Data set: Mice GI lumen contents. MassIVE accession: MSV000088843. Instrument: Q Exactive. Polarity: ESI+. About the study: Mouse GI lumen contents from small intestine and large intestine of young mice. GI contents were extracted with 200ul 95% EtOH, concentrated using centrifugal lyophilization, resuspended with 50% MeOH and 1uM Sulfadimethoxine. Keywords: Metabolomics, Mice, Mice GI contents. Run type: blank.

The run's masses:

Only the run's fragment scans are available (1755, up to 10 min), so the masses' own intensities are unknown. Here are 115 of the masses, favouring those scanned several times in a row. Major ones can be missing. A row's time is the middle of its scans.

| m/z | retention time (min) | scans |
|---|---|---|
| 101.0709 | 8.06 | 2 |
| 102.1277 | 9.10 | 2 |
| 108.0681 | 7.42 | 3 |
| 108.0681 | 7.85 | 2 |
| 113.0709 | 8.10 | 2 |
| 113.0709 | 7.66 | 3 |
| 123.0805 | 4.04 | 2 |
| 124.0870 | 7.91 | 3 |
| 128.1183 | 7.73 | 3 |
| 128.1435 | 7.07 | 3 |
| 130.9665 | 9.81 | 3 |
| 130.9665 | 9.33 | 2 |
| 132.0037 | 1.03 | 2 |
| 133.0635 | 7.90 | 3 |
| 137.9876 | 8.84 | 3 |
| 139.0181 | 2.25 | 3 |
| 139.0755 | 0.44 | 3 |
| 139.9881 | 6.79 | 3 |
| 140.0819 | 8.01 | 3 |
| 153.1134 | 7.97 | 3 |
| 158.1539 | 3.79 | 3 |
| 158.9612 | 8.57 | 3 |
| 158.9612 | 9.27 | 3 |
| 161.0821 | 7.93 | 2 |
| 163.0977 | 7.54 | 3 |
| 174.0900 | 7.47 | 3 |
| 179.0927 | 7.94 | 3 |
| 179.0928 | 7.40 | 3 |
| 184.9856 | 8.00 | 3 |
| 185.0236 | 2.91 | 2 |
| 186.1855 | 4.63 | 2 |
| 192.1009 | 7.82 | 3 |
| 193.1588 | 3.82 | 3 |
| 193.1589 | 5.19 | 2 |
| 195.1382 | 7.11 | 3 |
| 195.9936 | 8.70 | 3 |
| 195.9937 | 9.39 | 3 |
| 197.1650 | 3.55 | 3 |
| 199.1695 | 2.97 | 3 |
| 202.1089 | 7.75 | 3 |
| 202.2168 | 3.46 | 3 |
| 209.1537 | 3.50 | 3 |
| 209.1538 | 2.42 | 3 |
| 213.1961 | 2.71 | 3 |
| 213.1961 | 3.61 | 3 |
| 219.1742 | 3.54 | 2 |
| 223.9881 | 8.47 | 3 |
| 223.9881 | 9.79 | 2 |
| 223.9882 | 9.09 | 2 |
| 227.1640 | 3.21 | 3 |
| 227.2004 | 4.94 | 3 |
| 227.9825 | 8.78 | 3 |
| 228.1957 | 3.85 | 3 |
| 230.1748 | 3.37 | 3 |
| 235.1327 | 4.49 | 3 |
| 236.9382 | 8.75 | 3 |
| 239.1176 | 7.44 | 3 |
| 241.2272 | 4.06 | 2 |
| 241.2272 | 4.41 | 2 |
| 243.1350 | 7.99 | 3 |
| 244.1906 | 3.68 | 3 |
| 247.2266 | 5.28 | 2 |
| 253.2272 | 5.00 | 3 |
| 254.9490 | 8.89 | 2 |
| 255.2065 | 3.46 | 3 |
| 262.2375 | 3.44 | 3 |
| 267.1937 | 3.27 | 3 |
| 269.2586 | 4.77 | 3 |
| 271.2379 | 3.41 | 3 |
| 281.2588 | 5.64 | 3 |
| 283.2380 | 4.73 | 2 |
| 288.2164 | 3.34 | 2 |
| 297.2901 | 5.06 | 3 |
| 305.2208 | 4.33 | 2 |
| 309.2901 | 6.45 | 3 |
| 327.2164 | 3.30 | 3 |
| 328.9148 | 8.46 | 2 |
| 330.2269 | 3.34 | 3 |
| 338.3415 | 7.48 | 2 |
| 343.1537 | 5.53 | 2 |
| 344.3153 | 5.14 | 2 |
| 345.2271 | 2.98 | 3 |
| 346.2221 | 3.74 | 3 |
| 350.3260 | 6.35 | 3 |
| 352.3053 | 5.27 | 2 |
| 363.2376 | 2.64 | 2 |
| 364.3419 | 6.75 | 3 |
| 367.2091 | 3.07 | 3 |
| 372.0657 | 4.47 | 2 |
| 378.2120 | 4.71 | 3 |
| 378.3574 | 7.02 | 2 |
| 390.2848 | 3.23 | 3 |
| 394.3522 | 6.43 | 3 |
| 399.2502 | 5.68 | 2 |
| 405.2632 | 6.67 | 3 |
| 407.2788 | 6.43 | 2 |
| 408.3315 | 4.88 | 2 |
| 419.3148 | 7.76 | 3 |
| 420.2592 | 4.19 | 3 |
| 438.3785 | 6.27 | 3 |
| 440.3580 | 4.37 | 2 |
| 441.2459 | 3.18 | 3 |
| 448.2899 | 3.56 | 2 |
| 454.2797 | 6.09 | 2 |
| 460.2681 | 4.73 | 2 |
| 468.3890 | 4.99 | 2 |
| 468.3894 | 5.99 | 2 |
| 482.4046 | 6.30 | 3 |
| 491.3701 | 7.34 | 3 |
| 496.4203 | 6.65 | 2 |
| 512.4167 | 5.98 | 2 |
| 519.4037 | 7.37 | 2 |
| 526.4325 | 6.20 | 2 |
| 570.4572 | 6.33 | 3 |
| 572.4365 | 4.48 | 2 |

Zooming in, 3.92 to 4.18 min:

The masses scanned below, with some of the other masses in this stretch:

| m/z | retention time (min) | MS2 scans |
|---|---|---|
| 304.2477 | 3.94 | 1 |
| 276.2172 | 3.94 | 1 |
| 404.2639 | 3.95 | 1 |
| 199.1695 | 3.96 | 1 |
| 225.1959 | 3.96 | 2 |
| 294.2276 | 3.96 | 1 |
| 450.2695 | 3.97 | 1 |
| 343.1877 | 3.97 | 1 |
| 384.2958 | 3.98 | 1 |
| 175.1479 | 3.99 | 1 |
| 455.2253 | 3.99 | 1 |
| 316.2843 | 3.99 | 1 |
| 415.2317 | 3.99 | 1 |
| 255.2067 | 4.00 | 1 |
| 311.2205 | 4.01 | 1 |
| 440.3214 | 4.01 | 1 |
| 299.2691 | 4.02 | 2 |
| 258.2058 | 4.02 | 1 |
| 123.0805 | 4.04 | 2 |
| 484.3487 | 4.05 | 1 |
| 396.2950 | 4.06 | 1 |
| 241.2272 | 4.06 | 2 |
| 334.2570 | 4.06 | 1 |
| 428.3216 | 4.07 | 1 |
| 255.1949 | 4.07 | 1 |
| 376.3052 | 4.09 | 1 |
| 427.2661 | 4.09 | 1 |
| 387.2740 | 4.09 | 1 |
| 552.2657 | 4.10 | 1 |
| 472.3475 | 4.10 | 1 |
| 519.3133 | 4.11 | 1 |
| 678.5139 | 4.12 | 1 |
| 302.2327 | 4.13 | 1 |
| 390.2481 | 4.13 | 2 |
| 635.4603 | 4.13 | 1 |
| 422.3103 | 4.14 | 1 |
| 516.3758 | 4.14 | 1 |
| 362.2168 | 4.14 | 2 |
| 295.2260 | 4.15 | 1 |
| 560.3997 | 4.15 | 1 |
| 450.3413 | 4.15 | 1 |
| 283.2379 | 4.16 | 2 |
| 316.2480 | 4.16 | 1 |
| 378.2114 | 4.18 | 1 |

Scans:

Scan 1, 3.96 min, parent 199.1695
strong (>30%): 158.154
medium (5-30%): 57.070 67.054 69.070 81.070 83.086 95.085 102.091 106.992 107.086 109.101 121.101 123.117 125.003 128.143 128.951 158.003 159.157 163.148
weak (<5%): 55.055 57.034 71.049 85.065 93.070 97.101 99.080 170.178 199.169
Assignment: Likely formula C12H22O2 ([M+H]+, ion C12H23O2+). Much of the strong signal is not assigned to this ion.

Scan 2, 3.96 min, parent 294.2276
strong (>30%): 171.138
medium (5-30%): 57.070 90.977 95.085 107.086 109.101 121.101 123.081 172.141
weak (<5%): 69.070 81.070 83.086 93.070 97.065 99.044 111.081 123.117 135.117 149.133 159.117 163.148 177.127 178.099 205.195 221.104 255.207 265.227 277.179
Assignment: Composition C14H32NO5+; not identified further. Much of the strong signal is not assigned to this ion.

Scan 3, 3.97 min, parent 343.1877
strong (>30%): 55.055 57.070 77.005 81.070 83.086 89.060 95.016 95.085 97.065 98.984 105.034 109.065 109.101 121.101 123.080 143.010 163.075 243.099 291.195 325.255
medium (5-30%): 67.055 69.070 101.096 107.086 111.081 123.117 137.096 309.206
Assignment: Tentatively bis(2-butoxyethyl) 2-hydroxyethyl phosphate, CCCCOCCOP(=O)(OCCO)OCCOCCCC or a related isomer (C14H31O7P, [M+H]+).
Peak formulas, by exact mass:
  243.099 = C8H20O6P+ loss of C6H12O
  163.075 = C10H11O2+
  143.010 = C2H8O5P+
  137.096 = C9H13O+
  123.080 = C8H11O+
  111.081 = C7H11O+
  109.101 = C8H13+
  109.065 = C7H9O+
  107.086 = C8H11+
  105.034 = C7H5O+
  101.096 = C6H13O+
  98.984 = H4O4P+
  97.065 = C6H9O+
  95.085 = C7H11+
  89.060 = C4H9O2+
  83.086 = C6H11+
  81.070 = C6H9+
  69.070 = C5H9+
  67.055 = C5H7+
  57.070 = C4H9+
  55.055 = C4H7+
Chance of each structure for C14H31O7P [M+H]+:
  0.37 bis(2-butoxyethyl) 2-hydroxyethyl phosphate, CCCCOCCOP(=O)(OCCO)OCCOCCCC
  0.04 CCCCOCCOCCOP(=O)(O)OCCOCCCC (in silico)
  0.59 not listed

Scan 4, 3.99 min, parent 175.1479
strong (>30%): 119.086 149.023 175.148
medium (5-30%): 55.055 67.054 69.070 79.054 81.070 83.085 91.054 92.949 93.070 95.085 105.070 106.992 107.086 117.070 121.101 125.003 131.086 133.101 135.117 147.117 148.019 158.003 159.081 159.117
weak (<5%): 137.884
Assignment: Composition C13H19+; not identified further.
Peak formulas, by exact mass:
  175.148 = C13H19+ (precursor)
  159.117 = C12H15+ loss of CH4
  147.117 = C11H15+ loss of C2H4
  135.117 = C10H15+ loss of C3H4
  133.101 = C10H13+ loss of C3H6
  131.086 = C10H11+ loss of C3H8
  119.086 = C9H11+ loss of C4H8
  117.070 = C9H9+ loss of C4H10
  107.086 = C8H11+ loss of C5H8
  105.070 = C8H9+ loss of C5H10
  95.085 = C7H11+ loss of C6H8
  93.070 = C7H9+ loss of C6H10
  91.054 = C7H7+ loss of C6H12
  83.085 = C6H11+ loss of C7H8
  81.070 = C6H9+ loss of C7H10
  79.054 = C6H7+ loss of C7H12
  69.070 = C5H9+ loss of C8H10
  67.054 = C5H7+ loss of C8H12
  55.055 = C4H7+ loss of C9H12

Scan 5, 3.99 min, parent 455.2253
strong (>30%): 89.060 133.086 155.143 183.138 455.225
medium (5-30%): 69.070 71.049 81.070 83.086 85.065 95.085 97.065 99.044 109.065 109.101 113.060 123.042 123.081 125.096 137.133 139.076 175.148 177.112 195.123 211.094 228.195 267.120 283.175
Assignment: Tentative composition C21H36NaO9+.
Peak formulas, by exact mass:
  455.225 = C21H36NaO9+ (precursor)
  283.175 = C12H27O7+ loss of C9H9NaO2
  267.120 = C12H20NaO5+ loss of C9H16O4
  211.094 = C9H16NaO4+
  195.123 = C8H19O5+
  183.138 = C11H19O2+
  177.112 = C8H17O4+
  175.148 = C13H19+
  155.143 = C10H19O+
  139.076 = C8H11O2+
  137.133 = C10H17+
  133.086 = C6H13O3+
  125.096 = C8H13O+
  123.081 = C8H11O+
  123.042 = C5H8NaO2+
  113.060 = C6H9O2+
  109.101 = C8H13+
  109.065 = C7H9O+
  99.044 = C5H7O2+
  97.065 = C6H9O+
  95.085 = C7H11+
  89.060 = C4H9O2+
  85.065 = C5H9O+
  83.086 = C6H11+
  81.070 = C6H9+
  71.049 = C4H7O+
  69.070 = C5H9+

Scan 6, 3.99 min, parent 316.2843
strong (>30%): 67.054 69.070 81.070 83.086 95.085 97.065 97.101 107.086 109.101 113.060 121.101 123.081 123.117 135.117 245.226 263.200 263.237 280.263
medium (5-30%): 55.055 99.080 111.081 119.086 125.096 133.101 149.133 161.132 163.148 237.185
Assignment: Tentative composition C18H38NO3+.
Peak formulas, by exact mass:
  280.263 = C18H34NO+ loss of 2 H2O
  263.237 = C18H31O+ loss of 2 H2O + NH3
  245.226 = C18H29+
  163.148 = C12H19+
  161.132 = C12H17+
  149.133 = C11H17+
  135.117 = C10H15+
  133.101 = C10H13+
  125.096 = C8H13O+
  123.081 = C8H11O+
  119.086 = C9H11+
  113.060 = C6H9O2+
  111.081 = C7H11O+
  109.101 = C8H13+
  107.086 = C8H11+
  99.080 = C6H11O+
  97.101 = C7H13+
  97.065 = C6H9O+
  95.085 = C7H11+
  83.086 = C6H11+
  81.070 = C6H9+
  69.070 = C5H9+
  67.054 = C5H7+
  55.055 = C4H7+

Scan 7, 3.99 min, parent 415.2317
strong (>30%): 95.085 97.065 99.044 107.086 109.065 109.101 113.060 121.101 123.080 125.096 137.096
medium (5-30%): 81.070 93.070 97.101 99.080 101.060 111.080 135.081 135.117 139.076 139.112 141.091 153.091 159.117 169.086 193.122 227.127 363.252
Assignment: Likely formula C21H34O8 ([M+H]+, ion C21H35O8+).
Peak formulas, by exact mass:
  227.127 = C12H19O4+ loss of C9H16O4
  193.122 = C12H17O2+
  169.086 = C9H13O3+
  159.117 = C12H15+
  153.091 = C9H13O2+
  141.091 = C8H13O2+
  139.112 = C9H15O+
  139.076 = C8H11O2+
  137.096 = C9H13O+
  135.117 = C10H15+
  135.081 = C9H11O+
  125.096 = C8H13O+
  123.080 = C8H11O+
  113.060 = C6H9O2+
  111.080 = C7H11O+
  109.101 = C8H13+
  109.065 = C7H9O+
  107.086 = C8H11+
  101.060 = C5H9O2+
  99.080 = C6H11O+
  99.044 = C5H7O2+
  97.101 = C7H13+
  97.065 = C6H9O+
  95.085 = C7H11+
  93.070 = C7H9+
  81.070 = C6H9+

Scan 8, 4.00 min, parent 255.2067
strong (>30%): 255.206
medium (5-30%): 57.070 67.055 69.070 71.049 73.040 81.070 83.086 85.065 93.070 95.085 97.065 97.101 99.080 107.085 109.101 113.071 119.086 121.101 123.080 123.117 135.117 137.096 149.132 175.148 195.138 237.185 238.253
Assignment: Tentative composition C14H27N2O2+.
Peak formulas, by exact mass:
  255.206 = C14H27N2O2+ (precursor)
  195.138 = C12H19O2+ loss of C2H8N2
  175.148 = C13H19+
  149.132 = C11H17+ loss of C3H10N2O2
  137.096 = C9H13O+ loss of C5H14N2O
  135.117 = C10H15+ loss of C4H12N2O2
  123.080 = C8H11O+ loss of C6H16N2O
  119.086 = C9H11+
  113.071 = C5H9N2O+ loss of C9H18O
  109.101 = C8H13+ loss of C6H14N2O2
  107.085 = C8H11+ loss of C6H16N2O2
  99.080 = C6H11O+ loss of C8H16N2O
  97.101 = C7H13+ loss of C7H14N2O2
  97.065 = C6H9O+ loss of C8H18N2O
  95.085 = C7H11+ loss of C7H16N2O2
  93.070 = C7H9+ loss of C7H18N2O2
  85.065 = C5H9O+ loss of C9H18N2O
  83.086 = C6H11+ loss of C8H16N2O2
  81.070 = C6H9+ loss of C8H18N2O2
  73.040 = C2H5N2O+ loss of C12H22O
  71.049 = C4H7O+ loss of C10H20N2O
  69.070 = C5H9+ loss of C9H18N2O2
  67.055 = C5H7+ loss of C9H20N2O2
  57.070 = C4H9+ loss of C10H18N2O2

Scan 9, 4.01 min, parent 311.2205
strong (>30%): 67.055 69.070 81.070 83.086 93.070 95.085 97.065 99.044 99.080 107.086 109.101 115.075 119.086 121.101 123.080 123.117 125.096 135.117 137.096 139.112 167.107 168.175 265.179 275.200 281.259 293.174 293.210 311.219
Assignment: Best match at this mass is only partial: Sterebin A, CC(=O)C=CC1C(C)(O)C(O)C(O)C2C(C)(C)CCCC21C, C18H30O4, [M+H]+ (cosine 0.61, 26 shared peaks). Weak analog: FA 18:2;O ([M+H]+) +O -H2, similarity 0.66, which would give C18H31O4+. Candidate ion formulas, none certain: C18H31O4+ 0.83. Under C18H31O4+: assigned ions: 293.210 C18H29O3+, 275.200 C18H27O2+, 265.179 C16H25O3+, 167.107 C10H15O2+, 139.112 C9H15O+, 137.096 C9H13O+, 135.117 C10H15+, 125.096 C8H13O+, 123.080 C8H11O+, 119.086 C9H11+, 115.075 C6H11O2+, 109.101 C8H13+, 107.086 C8H11+, 99.080 C6H11O+, 99.044 C5H7O2+, 97.065 C6H9O+, 95.085 C7H11+, 93.070 C7H9+, 83.086 C6H11+, 81.070 C6H9+, 69.070 C5H9+, 67.055 C5H7+. Losses from the precursor: H2O to 293.210, 2 H2O to 275.200, C2H6O to 265.179.

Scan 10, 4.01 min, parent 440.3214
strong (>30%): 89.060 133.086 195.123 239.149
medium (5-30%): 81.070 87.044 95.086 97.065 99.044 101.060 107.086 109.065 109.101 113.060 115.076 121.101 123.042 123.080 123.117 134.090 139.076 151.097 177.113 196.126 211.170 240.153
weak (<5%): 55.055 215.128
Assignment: Likely formula C21H42O8 ([M+NH4]+, ion C21H46NO8+).
Peak formulas, by exact mass:
  239.149 = C10H23O6+
  215.128 = C11H19O4+
  211.170 = C13H23O2+
  195.123 = C8H19O5+
  177.113 = C8H17O4+
  151.097 = C6H15O4+
  139.076 = C8H11O2+
  133.086 = C6H13O3+
  123.080 = C8H11O+
  115.076 = C6H11O2+
  113.060 = C6H9O2+
  109.101 = C8H13+
  109.065 = C7H9O+
  107.086 = C8H11+
  101.060 = C5H9O2+
  99.044 = C5H7O2+
  97.065 = C6H9O+
  95.086 = C7H11+
  89.060 = C4H9O2+
  87.044 = C4H7O2+
  81.070 = C6H9+
  55.055 = C4H7+

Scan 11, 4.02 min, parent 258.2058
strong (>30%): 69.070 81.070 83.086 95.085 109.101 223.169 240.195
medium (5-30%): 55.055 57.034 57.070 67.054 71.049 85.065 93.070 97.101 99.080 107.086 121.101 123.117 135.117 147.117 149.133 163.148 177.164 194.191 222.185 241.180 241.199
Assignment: Composition C14H28NO3+; not identified further.
Peak formulas, by exact mass:
  241.180 = C14H25O3+ loss of NH3
  240.195 = C14H26NO2+ loss of H2O
  223.169 = C14H23O2+ loss of H2O + NH3
  222.185 = C14H24NO+ loss of 2 H2O
  194.191 = C13H24N+ loss of CH2O2 + H2O
  177.164 = C13H21+
  163.148 = C12H19+
  149.133 = C11H17+
  147.117 = C11H15+
  135.117 = C10H15+
  109.101 = C8H13+ loss of C6H15NO3
  107.086 = C8H11+
  99.080 = C6H11O+ loss of C8H17NO2
  97.101 = C7H13+ loss of C7H15NO3
  95.085 = C7H11+ loss of C7H17NO3
  93.070 = C7H9+
  85.065 = C5H9O+ loss of C9H19NO2
  83.086 = C6H11+ loss of C8H17NO3
  81.070 = C6H9+ loss of C8H19NO3
  71.049 = C4H7O+ loss of C10H21NO2
  69.070 = C5H9+ loss of C9H19NO3
  67.054 = C5H7+ loss of C9H21NO3
  57.070 = C4H9+
  57.034 = C3H5O+
  55.055 = C4H7+

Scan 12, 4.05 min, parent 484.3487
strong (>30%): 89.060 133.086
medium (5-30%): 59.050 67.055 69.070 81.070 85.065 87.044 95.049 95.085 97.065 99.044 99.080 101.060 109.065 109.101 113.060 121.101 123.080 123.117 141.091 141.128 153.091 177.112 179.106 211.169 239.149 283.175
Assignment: Candidate ion formulas, none certain: C23H50NO9+ 0.13. Small ions: 153.091 C9H13O2+, 141.128 C9H17O+, 141.091 C8H13O2+, 133.086 C6H13O3+, 123.080 C8H11O+, 113.060 C6H9O2+, 109.101 C8H13+, 109.065 C7H9O+, 101.060 C5H9O2+, 99.080 C6H11O+, 99.044 C5H7O2+, 97.065 C6H9O+, 95.085 C7H11+, 95.049 C6H7O+, 89.060 C4H9O2+, 87.044 C4H7O2+, 85.065 C5H9O+, 81.070 C6H9+, 69.070 C5H9+, 67.055 C5H7+, 59.050 C3H7O+.

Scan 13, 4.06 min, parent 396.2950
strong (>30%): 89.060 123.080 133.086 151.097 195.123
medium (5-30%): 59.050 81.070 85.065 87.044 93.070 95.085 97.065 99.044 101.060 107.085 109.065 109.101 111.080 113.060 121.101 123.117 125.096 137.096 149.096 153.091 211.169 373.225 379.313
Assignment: Tentative composition C19H42NO7+. The call may need more than this one scan.
Peak formulas, by exact mass:
  211.169 = C13H23O2+
  195.123 = C8H19O5+
  153.091 = C9H13O2+
  151.097 = C6H15O4+
  149.096 = C10H13O+
  137.096 = C9H13O+
  133.086 = C6H13O3+
  125.096 = C8H13O+
  123.080 = C8H11O+
  113.060 = C6H9O2+
  111.080 = C7H11O+
  109.101 = C8H13+
  109.065 = C7H9O+
  107.085 = C8H11+
  101.060 = C5H9O2+
  99.044 = C5H7O2+
  97.065 = C6H9O+
  95.085 = C7H11+
  93.070 = C7H9+
  89.060 = C4H9O2+
  87.044 = C4H7O2+
  85.065 = C5H9O+
  81.070 = C6H9+
  59.050 = C3H7O+

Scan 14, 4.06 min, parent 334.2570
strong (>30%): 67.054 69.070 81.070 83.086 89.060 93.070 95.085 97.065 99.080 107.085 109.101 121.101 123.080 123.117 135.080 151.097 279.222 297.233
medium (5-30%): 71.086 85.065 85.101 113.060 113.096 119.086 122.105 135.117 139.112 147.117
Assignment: Tentative composition C17H36NO5+. This ion alone may not settle the call.
Peak formulas, by exact mass:
  151.097 = C6H15O4+ loss of C11H21NO
  147.117 = C11H15+
  139.112 = C9H15O+
  135.117 = C10H15+
  135.080 = C9H11O+
  123.080 = C8H11O+
  119.086 = C9H11+
  113.096 = C7H13O+
  113.060 = C6H9O2+
  109.101 = C8H13+
  107.085 = C8H11+
  99.080 = C6H11O+
  97.065 = C6H9O+
  95.085 = C7H11+
  93.070 = C7H9+
  85.101 = C6H13+
  85.065 = C5H9O+
  83.086 = C6H11+
  81.070 = C6H9+
  71.086 = C5H11+
  69.070 = C5H9+
  67.054 = C5H7+

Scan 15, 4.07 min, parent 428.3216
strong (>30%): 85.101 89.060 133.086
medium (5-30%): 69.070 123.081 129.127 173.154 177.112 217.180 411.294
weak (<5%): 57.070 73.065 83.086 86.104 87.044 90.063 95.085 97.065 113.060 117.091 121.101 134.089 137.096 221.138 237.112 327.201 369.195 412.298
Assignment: Likely formula C20H42O8 ([M+NH4]+, ion C20H46NO8+). Class: Organooxygen compounds.
Peak formulas, by exact mass:
  411.294 = C20H43O8+ loss of NH3
  327.201 = C14H31O8+ loss of C6H15N
  217.180 = C12H25O3+
  177.112 = C8H17O4+
  173.154 = C10H21O2+
  133.086 = C6H13O3+
  129.127 = C8H17O+
  123.081 = C8H11O+
  117.091 = C6H13O2+
  89.060 = C4H9O2+
  85.101 = C6H13+
  73.065 = C4H9O+
  69.070 = C5H9+
  57.070 = C4H9+
Chance of each structure for C20H42O8 [M+NH4]+:
  0.47 CCCCCCOCCOCCOCCOCCOCCOCCOCCO
  0.12 CCC(C)CCOCCOCCOCCOCCOCCOCCOCCO
  0.41 not listed

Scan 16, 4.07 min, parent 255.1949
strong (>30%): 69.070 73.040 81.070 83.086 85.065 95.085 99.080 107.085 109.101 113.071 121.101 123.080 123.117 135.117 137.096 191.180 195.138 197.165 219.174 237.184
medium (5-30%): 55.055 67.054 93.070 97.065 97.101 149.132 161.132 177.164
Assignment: Composition C15H27O3+; not identified further.
Peak formulas, by exact mass:
  237.184 = C15H25O2+ loss of H2O
  219.174 = C15H23O+ loss of 2 H2O
  195.138 = C12H19O2+ loss of C3H8O
  191.180 = C14H23+ loss of CH2O2 + H2O
  177.164 = C13H21+ loss of C2H6O3
  161.132 = C12H17+
  149.132 = C11H17+ loss of C4H10O3
  137.096 = C9H13O+ loss of C6H14O2
  135.117 = C10H15+ loss of C5H12O3
  123.080 = C8H11O+ loss of C7H16O2
  109.101 = C8H13+ loss of C7H14O3
  107.085 = C8H11+ loss of C7H16O3
  99.080 = C6H11O+ loss of C9H16O2
  97.101 = C7H13+ loss of C8H14O3
  97.065 = C6H9O+ loss of C9H18O2
  95.085 = C7H11+ loss of C8H16O3
  93.070 = C7H9+ loss of C8H18O3
  85.065 = C5H9O+ loss of C10H18O2
  83.086 = C6H11+ loss of C9H16O3
  81.070 = C6H9+ loss of C9H18O3
  69.070 = C5H9+ loss of C10H18O3
  67.054 = C5H7+ loss of C10H20O3
  55.055 = C4H7+

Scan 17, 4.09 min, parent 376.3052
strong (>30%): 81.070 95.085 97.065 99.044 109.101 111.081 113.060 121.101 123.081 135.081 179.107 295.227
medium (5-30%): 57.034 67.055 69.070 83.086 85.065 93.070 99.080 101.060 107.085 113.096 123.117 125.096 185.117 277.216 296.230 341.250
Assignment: Likely formula C20H38O5 ([M+NH4]+, ion C20H42NO5+).
Peak formulas, by exact mass:
  295.227 = C18H31O3+
  277.216 = C18H29O2+
  185.117 = C10H17O3+
  179.107 = C11H15O2+
  135.081 = C9H11O+
  125.096 = C8H13O+
  123.081 = C8H11O+
  113.096 = C7H13O+
  113.060 = C6H9O2+
  111.081 = C7H11O+
  109.101 = C8H13+
  107.085 = C8H11+
  101.060 = C5H9O2+
  99.080 = C6H11O+
  99.044 = C5H7O2+
  97.065 = C6H9O+
  95.085 = C7H11+
  93.070 = C7H9+
  85.065 = C5H9O+
  83.086 = C6H11+
  81.070 = C6H9+
  69.070 = C5H9+
  67.055 = C5H7+
  57.034 = C3H5O+

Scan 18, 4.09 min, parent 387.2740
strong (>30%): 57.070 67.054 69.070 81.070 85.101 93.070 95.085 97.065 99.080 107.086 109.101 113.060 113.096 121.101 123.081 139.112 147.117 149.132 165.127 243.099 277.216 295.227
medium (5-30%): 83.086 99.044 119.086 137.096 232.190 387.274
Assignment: Tentative composition C21H39O6+.
Peak formulas, by exact mass:
  387.274 = C21H39O6+ (precursor)
  295.227 = C18H31O3+ loss of C3H8O3
  277.216 = C18H29O2+
  165.127 = C11H17O+
  149.132 = C11H17+
  147.117 = C11H15+
  139.112 = C9H15O+
  137.096 = C9H13O+
  123.081 = C8H11O+
  119.086 = C9H11+
  113.096 = C7H13O+
  113.060 = C6H9O2+
  109.101 = C8H13+
  107.086 = C8H11+
  99.080 = C6H11O+
  99.044 = C5H7O2+
  97.065 = C6H9O+
  95.085 = C7H11+
  93.070 = C7H9+
  85.101 = C6H13+
  83.086 = C6H11+
  81.070 = C6H9+
  69.070 = C5H9+
  67.054 = C5H7+
  57.070 = C4H9+

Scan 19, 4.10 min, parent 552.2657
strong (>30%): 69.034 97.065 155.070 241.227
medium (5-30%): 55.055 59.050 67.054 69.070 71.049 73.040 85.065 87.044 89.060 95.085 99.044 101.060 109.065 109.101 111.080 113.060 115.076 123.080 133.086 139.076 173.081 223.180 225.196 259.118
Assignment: Candidate ion formulas, none certain: C25H38N5O9+ 0.24. Small ions: 173.081 C8H13O4+, 155.070 C8H11O3+, 139.076 C8H11O2+, 133.086 C6H13O3+, 123.080 C8H11O+, 115.076 C6H11O2+, 113.060 C6H9O2+, 111.080 C7H11O+, 109.101 C8H13+, 109.065 C7H9O+, 101.060 C5H9O2+, 99.044 C5H7O2+, 97.065 C6H9O+, 95.085 C7H11+, 89.060 C4H9O2+, 87.044 C4H7O2+, 85.065 C5H9O+, 73.040 C2H5N2O+, 71.049 C4H7O+, 69.070 C5H9+, 69.034 C4H5O+, 67.054 C5H7+, 59.050 C3H7O+, 55.055 C4H7+.

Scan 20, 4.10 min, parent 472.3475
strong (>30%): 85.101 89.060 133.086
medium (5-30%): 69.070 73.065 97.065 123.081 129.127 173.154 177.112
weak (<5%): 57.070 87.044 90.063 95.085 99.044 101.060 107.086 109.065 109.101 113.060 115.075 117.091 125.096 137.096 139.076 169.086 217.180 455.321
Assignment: Tentatively CCCCCCOCCOCCOCCOCCOCCOCCOCCOCCO (C22H46O9, [M+NH4]+). Class: Organooxygen compounds.
Peak formulas, by exact mass:
  177.112 = C8H17O4+
  173.154 = C10H21O2+
  133.086 = C6H13O3+
  129.127 = C8H17O+
  123.081 = C8H11O+
  117.091 = C6H13O2+
  99.044 = C5H7O2+
  97.065 = C6H9O+
  89.060 = C4H9O2+
  85.101 = C6H13+
  73.065 = C4H9O+
  69.070 = C5H9+
Chance of each structure for C22H46O9 [M+NH4]+:
  0.56 CCCCCCOCCOCCOCCOCCOCCOCCOCCOCCO
  0.08 CCC(C)CCOCCOCCOCCOCCOCCOCCOCCOCCO
  0.36 not listed

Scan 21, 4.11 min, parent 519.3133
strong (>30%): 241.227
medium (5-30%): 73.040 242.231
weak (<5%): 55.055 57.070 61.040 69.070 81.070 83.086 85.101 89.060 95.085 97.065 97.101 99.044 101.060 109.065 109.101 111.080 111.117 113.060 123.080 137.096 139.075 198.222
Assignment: Candidate ion formulas, none certain: C22H43N6O8+ 0.28. Small ions: 73.040 C2H5N2O+.

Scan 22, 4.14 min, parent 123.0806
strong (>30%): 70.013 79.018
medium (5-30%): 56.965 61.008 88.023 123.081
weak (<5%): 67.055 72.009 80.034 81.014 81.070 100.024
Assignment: Likely formula C8H10O ([M+H]+, ion C8H11O+). Much of the strong signal is not assigned to this ion.

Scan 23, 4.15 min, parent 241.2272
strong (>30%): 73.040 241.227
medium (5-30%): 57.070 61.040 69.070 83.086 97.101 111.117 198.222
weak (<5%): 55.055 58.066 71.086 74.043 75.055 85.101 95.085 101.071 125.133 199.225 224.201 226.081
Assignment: Composition C14H29N2O+; not identified further.
Peak formulas, by exact mass:
  241.227 = C14H29N2O+ (precursor)
  198.222 = C13H28N+ loss of HNCO
  111.117 = C8H15+ loss of C6H14N2O
  97.101 = C7H13+ loss of C7H16N2O
  83.086 = C6H11+ loss of C8H18N2O
  73.040 = C2H5N2O+ loss of C12H24
  69.070 = C5H9+ loss of C9H20N2O
  57.070 = C4H9+ loss of C10H20N2O
  55.055 = C4H7+ loss of C10H22N2O

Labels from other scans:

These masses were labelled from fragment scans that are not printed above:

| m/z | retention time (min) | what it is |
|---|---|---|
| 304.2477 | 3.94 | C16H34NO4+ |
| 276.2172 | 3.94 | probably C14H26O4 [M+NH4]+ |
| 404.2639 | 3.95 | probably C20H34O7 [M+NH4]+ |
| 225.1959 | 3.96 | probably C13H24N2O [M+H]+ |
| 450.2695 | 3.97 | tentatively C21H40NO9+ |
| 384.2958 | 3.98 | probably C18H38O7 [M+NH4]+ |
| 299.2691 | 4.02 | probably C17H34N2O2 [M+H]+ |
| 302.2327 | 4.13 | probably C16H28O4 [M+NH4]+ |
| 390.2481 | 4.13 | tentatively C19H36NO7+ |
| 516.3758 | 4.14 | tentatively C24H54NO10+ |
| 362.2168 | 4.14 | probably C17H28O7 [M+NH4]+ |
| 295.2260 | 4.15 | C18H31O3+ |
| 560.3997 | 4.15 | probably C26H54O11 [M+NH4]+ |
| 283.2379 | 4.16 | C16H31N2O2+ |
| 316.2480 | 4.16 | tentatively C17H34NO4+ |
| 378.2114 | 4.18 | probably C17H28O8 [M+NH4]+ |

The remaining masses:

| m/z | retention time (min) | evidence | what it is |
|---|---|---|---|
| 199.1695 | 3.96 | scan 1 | probably C12H22O2 [M+H]+ (the spectrum may be mixed) |
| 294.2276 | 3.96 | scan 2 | probably C14H32NO5+ (the spectrum may be mixed) |
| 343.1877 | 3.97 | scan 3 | tentatively bis(2-butoxyethyl) 2-hydroxyethyl phosphate or an isomer, C14H31O7P [M+H]+, usually a lab contaminant |
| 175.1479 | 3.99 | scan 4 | C13H19+ |
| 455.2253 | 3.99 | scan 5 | tentatively C21H36NaO9+ |
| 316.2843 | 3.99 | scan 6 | tentatively C18H38NO3+ |
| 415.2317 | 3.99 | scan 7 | probably C21H34O8 [M+H]+ |
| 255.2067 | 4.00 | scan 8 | tentatively C14H27N2O2+ |
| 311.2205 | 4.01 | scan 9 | unlabelled |
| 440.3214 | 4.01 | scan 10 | probably C21H42O8 [M+NH4]+ |
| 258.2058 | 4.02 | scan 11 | C14H28NO3+ |
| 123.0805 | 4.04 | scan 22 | probably C8H10O [M+H]+ (the spectrum may be mixed) |
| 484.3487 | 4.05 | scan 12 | unlabelled |
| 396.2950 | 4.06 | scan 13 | tentatively C19H42NO7+ |
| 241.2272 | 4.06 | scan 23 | C14H29N2O+ |
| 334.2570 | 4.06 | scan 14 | tentatively C17H36NO5+ |
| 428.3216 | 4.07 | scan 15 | probably C20H42O8 [M+NH4]+ |
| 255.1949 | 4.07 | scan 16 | C15H27O3+ |
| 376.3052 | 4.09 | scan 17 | probably C20H38O5 [M+NH4]+ |
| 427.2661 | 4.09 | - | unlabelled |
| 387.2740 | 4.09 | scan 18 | tentatively C21H39O6+ |
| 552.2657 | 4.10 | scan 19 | unlabelled |
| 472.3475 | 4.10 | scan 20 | tentatively CCCCCCOCCOCCOCCOCCOCCOCCOCCOCCO, C22H46O9 [M+NH4]+, usually a lab contaminant |
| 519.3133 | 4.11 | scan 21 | unlabelled |
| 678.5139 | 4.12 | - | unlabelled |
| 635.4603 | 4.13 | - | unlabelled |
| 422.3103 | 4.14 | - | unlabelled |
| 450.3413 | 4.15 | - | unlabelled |